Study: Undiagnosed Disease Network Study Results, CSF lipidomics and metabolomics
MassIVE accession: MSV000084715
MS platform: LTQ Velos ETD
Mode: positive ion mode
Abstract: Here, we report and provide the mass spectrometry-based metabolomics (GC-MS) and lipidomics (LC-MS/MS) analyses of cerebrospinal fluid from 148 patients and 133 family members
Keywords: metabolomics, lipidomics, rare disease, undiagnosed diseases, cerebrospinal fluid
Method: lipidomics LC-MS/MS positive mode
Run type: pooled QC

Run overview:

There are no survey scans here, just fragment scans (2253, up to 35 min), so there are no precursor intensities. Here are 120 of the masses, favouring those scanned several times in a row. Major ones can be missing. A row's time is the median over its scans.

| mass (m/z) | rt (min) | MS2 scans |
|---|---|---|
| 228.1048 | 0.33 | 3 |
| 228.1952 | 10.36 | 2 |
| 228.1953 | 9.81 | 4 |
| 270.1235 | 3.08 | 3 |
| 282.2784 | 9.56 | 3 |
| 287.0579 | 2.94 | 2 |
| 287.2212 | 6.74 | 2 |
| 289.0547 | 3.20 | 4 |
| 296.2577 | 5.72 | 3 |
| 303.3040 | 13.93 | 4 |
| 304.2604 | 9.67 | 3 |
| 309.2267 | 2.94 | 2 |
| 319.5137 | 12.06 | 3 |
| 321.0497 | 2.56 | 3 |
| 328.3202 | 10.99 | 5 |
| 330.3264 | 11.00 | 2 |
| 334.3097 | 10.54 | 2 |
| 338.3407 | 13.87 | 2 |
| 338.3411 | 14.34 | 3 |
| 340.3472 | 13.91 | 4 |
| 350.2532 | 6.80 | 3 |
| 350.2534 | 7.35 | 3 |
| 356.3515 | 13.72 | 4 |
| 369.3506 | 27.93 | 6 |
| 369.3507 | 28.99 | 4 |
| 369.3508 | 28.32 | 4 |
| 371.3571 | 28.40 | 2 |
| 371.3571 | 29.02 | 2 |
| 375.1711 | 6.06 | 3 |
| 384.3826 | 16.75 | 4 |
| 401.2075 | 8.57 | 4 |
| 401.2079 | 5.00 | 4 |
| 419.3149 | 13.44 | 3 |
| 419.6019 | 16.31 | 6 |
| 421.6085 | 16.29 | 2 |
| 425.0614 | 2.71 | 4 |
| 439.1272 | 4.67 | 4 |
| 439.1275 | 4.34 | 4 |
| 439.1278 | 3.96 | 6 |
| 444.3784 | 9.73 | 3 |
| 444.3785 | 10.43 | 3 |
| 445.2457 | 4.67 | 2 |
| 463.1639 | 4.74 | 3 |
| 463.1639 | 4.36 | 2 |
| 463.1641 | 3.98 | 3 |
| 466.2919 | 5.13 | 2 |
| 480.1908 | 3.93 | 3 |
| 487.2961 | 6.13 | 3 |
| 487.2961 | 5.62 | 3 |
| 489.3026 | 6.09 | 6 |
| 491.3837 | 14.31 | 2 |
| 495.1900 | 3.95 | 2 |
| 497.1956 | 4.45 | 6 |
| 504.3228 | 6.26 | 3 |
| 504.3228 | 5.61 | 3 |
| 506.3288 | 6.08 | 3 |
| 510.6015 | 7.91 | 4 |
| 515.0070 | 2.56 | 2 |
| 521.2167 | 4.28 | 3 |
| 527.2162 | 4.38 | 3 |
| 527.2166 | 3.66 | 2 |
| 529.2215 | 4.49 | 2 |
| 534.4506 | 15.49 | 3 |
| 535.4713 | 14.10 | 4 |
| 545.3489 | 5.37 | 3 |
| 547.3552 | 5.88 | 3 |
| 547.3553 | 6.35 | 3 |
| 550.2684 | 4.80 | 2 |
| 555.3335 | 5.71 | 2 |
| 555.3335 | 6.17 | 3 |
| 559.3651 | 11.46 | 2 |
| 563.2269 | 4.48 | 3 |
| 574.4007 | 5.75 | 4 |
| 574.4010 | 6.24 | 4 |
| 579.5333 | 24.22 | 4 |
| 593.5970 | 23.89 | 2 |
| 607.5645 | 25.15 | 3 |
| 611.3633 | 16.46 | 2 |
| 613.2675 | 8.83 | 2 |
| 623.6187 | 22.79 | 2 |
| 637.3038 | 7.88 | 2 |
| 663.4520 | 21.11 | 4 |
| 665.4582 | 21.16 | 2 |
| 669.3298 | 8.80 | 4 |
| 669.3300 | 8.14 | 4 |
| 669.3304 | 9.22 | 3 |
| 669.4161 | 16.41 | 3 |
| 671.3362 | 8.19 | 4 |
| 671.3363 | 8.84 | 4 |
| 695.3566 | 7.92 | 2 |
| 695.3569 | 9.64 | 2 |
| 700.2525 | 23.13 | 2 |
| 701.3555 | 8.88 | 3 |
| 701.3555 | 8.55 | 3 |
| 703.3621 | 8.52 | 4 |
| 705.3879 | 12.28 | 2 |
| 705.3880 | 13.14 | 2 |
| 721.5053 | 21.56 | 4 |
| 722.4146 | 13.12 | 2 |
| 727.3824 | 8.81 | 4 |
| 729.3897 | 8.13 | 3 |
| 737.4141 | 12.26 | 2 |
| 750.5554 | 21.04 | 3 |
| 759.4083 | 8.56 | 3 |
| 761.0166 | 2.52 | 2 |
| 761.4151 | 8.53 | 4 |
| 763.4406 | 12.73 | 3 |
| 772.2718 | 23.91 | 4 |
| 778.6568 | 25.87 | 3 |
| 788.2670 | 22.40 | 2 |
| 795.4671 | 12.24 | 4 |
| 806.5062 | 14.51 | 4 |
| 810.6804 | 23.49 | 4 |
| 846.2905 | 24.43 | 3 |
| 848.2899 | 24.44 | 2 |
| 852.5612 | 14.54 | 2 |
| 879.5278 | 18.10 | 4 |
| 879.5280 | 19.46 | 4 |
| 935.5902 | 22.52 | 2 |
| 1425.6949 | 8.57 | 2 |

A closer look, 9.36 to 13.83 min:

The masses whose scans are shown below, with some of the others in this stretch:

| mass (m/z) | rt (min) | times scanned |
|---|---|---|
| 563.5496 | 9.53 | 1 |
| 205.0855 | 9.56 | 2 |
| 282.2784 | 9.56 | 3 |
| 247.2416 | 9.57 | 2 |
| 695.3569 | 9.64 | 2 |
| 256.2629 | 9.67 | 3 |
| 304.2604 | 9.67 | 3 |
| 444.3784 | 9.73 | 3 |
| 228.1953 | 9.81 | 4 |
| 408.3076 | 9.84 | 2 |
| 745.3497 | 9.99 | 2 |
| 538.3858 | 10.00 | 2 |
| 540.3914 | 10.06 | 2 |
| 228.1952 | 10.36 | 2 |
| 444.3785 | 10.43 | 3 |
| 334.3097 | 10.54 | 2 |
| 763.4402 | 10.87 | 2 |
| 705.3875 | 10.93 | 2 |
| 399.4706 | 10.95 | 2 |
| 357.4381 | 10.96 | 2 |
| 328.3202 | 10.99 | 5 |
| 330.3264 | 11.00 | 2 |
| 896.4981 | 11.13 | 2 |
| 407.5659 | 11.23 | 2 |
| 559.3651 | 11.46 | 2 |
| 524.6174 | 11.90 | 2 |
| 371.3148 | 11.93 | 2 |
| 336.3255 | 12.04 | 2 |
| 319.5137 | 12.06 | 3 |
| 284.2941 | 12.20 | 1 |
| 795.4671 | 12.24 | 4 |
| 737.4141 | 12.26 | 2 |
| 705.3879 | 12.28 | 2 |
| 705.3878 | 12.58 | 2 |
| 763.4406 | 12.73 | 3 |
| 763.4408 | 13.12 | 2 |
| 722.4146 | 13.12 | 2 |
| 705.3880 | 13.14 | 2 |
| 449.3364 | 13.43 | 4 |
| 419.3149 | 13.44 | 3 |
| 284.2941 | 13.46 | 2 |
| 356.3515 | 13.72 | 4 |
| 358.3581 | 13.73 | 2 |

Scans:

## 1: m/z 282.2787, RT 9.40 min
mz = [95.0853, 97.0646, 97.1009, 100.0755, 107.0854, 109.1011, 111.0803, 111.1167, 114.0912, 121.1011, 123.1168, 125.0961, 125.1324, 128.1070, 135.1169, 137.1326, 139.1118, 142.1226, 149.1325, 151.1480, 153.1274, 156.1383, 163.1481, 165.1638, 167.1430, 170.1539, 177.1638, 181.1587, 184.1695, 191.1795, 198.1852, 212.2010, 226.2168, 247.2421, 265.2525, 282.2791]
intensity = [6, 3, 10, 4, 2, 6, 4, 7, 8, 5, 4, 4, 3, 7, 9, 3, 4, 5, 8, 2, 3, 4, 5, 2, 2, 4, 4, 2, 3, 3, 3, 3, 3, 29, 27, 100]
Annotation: Peaks explained: 265.2525 C18H33O+, 247.2421 C18H31+, 149.1325 C11H17+, 135.1169 C10H15+, 114.0912 C6H12NO+, 97.1009 C7H13+. Tentatively the lipid FA 18:1 amide (C18H35NO, [M+H]+).

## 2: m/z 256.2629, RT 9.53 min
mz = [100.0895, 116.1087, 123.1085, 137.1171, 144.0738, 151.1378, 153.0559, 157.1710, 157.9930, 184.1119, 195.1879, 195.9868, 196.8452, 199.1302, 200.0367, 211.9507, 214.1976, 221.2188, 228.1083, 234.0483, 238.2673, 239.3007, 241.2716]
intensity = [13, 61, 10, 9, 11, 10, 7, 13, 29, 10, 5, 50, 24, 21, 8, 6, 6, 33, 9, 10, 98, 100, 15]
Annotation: Ion formula probably C16H34NO+. A better scan would help confirm this.

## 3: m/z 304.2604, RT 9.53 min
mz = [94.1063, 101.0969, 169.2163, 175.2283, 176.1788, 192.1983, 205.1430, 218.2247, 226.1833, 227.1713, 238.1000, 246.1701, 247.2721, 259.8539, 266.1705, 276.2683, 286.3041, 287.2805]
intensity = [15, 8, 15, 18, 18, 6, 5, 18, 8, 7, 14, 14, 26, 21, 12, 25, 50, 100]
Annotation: The ion is C18H35NNaO+. Another ion of the same compound would help confirm this.

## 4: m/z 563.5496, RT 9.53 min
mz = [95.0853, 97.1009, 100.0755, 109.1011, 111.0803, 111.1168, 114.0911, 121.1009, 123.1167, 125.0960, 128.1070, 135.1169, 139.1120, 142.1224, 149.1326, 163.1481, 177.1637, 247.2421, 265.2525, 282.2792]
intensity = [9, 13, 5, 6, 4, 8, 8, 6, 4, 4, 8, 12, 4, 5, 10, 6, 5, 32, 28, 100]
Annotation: Appears at about the same time as scan 1, and the two masses fit one molecule, C18H35NO, as [M+H]+ there and [2M+H]+ here. So this ion is probably C36H71N2O2+.

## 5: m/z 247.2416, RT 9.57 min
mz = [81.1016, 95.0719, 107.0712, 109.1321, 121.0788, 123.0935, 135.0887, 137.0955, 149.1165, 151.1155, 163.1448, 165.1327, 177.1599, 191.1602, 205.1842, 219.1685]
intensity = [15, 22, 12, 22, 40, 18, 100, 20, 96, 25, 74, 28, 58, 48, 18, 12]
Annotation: The ion is C18H31+. A better scan would help confirm this. Some main peaks are unassigned, so the spectrum may be mixed.

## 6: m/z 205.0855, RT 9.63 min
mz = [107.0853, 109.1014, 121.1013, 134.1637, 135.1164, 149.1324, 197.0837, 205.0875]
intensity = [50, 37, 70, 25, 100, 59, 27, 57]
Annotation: Ion formula probably C12H13O3+. A better scan would help confirm this.

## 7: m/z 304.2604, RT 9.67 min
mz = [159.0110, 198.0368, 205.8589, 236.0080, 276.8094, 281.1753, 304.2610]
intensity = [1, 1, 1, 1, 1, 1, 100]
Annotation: The ion is C18H35NNaO+. Another ion of the same compound would help confirm this.

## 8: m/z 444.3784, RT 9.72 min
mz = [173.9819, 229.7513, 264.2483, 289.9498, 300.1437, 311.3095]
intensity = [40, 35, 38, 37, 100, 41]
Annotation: Ion formula probably C24H50N3O4+. A better scan would help confirm this.

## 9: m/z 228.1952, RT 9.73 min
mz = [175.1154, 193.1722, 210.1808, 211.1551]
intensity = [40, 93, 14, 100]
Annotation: The ion is C13H26NO2+. A better scan would help confirm this. Some main peaks are unassigned, so the spectrum may be mixed.

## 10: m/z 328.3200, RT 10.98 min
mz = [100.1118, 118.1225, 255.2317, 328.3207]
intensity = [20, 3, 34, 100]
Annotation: Peaks explained: 255.2317 C16H31O2+, 118.1225 C6H16NO+, 100.1118 C6H14N+. Likely formula C20H41NO2 ([M+H]+, ion C20H42NO2+). Likely class: Fatty Acyls.
Chance of each structure for C20H41NO2 [M+H]+:
- 2-(diethylamino)ethyl tetradecanoate, CCCCCCCCCCCCCC(=O)OCCN(CC)CC 48%
- something else 52%

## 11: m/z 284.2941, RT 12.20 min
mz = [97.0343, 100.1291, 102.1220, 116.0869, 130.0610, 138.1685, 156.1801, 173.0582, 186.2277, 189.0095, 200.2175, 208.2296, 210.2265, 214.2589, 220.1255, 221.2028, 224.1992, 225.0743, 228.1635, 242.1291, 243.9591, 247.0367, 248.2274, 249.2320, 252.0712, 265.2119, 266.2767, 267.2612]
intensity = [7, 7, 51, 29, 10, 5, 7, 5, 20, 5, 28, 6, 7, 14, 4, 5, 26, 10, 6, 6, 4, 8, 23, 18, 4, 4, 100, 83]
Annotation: Ion formula probably C18H38NO+.

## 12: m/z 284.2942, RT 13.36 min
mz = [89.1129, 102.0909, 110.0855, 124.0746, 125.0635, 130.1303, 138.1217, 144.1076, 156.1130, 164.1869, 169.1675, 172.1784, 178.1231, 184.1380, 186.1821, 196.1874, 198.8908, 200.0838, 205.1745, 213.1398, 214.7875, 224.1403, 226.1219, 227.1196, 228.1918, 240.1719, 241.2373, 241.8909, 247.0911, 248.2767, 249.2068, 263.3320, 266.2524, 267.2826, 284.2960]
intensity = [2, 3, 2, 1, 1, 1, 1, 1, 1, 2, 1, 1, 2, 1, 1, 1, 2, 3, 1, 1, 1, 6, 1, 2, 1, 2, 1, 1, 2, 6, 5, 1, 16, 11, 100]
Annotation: Ion formula probably C18H38NO+.

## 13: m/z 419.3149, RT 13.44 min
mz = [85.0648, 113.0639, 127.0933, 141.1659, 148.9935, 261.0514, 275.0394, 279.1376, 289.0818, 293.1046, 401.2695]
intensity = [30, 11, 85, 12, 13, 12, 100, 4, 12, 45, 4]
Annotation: The ion is C26H43O4+. A better scan would help confirm this. Some main peaks are unassigned, so the spectrum may be mixed.

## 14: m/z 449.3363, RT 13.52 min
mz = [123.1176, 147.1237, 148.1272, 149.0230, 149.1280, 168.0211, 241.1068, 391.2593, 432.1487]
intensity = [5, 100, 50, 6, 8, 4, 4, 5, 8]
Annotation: Ion formula probably C26H45N2O4+. A better scan would help confirm this. Some main peaks are unassigned, so the spectrum may be mixed.

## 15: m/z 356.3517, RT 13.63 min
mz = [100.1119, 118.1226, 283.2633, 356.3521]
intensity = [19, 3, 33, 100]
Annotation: Fragment formulas: 283.2633 C18H35O2+, 118.1226 C6H16NO+, 100.1119 C6H14N+. [M+H]+ of C22H45NO2; probably 2-(diethylamino)ethyl hexadecanoate, CCCCCCCCCCCCCCCC(=O)OCCN(CC)CC or a near isomer.

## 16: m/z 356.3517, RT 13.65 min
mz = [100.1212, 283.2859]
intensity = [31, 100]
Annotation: The ion is C22H46NO2+.

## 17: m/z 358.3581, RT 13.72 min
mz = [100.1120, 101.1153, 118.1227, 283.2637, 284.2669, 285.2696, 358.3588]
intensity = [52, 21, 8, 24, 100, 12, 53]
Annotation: Ion formula probably C22H46NO2+. What was isolated is the M+2 isotope of that ion.

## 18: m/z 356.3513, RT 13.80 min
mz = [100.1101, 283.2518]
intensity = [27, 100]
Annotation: The ion is C22H46NO2+.

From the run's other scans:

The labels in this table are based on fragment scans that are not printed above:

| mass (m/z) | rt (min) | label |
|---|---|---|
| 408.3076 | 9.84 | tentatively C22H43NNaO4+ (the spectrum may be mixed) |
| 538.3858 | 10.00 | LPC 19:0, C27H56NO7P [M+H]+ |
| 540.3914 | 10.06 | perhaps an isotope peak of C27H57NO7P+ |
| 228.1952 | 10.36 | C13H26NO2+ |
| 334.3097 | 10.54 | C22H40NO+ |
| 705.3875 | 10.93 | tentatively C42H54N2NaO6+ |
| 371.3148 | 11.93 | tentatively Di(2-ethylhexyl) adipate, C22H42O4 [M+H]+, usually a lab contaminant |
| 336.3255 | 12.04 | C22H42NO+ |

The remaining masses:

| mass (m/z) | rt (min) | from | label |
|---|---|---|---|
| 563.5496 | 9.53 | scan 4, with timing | probably [2M+H]+ of the molecule that gives 282.2784 (tentatively FA 18:1 amide), usually a lab contaminant |
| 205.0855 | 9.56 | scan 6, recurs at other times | tentatively C12H13O3+ (perhaps background, or a peak's tail) |
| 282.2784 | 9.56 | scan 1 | tentatively FA 18:1 amide, C18H35NO [M+H]+, usually a lab contaminant |
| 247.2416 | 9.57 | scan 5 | probably C18H31+ (the spectrum may be mixed) |
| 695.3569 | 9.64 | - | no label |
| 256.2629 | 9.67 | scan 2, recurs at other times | tentatively C16H34NO+ (perhaps background, or a peak's tail) |
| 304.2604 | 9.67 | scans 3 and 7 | probably C18H35NNaO+ |
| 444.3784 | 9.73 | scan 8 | tentatively C24H50N3O4+ |
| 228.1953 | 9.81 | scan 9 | probably C13H26NO2+ (the spectrum may be mixed) |
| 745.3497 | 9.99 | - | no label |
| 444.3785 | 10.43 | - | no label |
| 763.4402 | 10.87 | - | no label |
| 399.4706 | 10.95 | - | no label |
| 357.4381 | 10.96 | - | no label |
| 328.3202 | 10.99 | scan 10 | probably C20H41NO2 [M+H]+ |
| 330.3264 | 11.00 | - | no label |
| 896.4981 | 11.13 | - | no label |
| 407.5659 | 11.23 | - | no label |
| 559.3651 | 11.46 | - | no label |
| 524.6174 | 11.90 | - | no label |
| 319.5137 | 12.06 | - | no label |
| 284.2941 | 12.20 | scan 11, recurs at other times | tentatively C18H38NO+ (perhaps background, or a peak's tail) |
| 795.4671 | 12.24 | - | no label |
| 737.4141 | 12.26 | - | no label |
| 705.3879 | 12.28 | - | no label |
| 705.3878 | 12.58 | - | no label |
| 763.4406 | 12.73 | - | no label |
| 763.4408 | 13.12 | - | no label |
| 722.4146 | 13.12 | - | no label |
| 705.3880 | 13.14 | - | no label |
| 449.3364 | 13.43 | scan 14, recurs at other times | tentatively C26H45N2O4+ (the spectrum may be mixed) (perhaps background, or a peak's tail) |
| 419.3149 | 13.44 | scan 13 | probably C26H43O4+ (the spectrum may be mixed) |
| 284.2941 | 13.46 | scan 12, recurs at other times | tentatively C18H38NO+ (perhaps background, or a peak's tail) |
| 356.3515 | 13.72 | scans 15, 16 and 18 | likely 2-(diethylamino)ethyl hexadecanoate or an isomer, C22H45NO2 [M+H]+, usually a lab contaminant |
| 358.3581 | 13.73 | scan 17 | perhaps an isotope peak of C22H46NO2+ |

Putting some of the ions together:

- At 9.56 min, 2 masses probably come from one molecule, tentatively FA 18:1 amide (C18H35NO), usually a lab contaminant: 282.2784 [M+H]+ and 563.5496 [2M+H]+.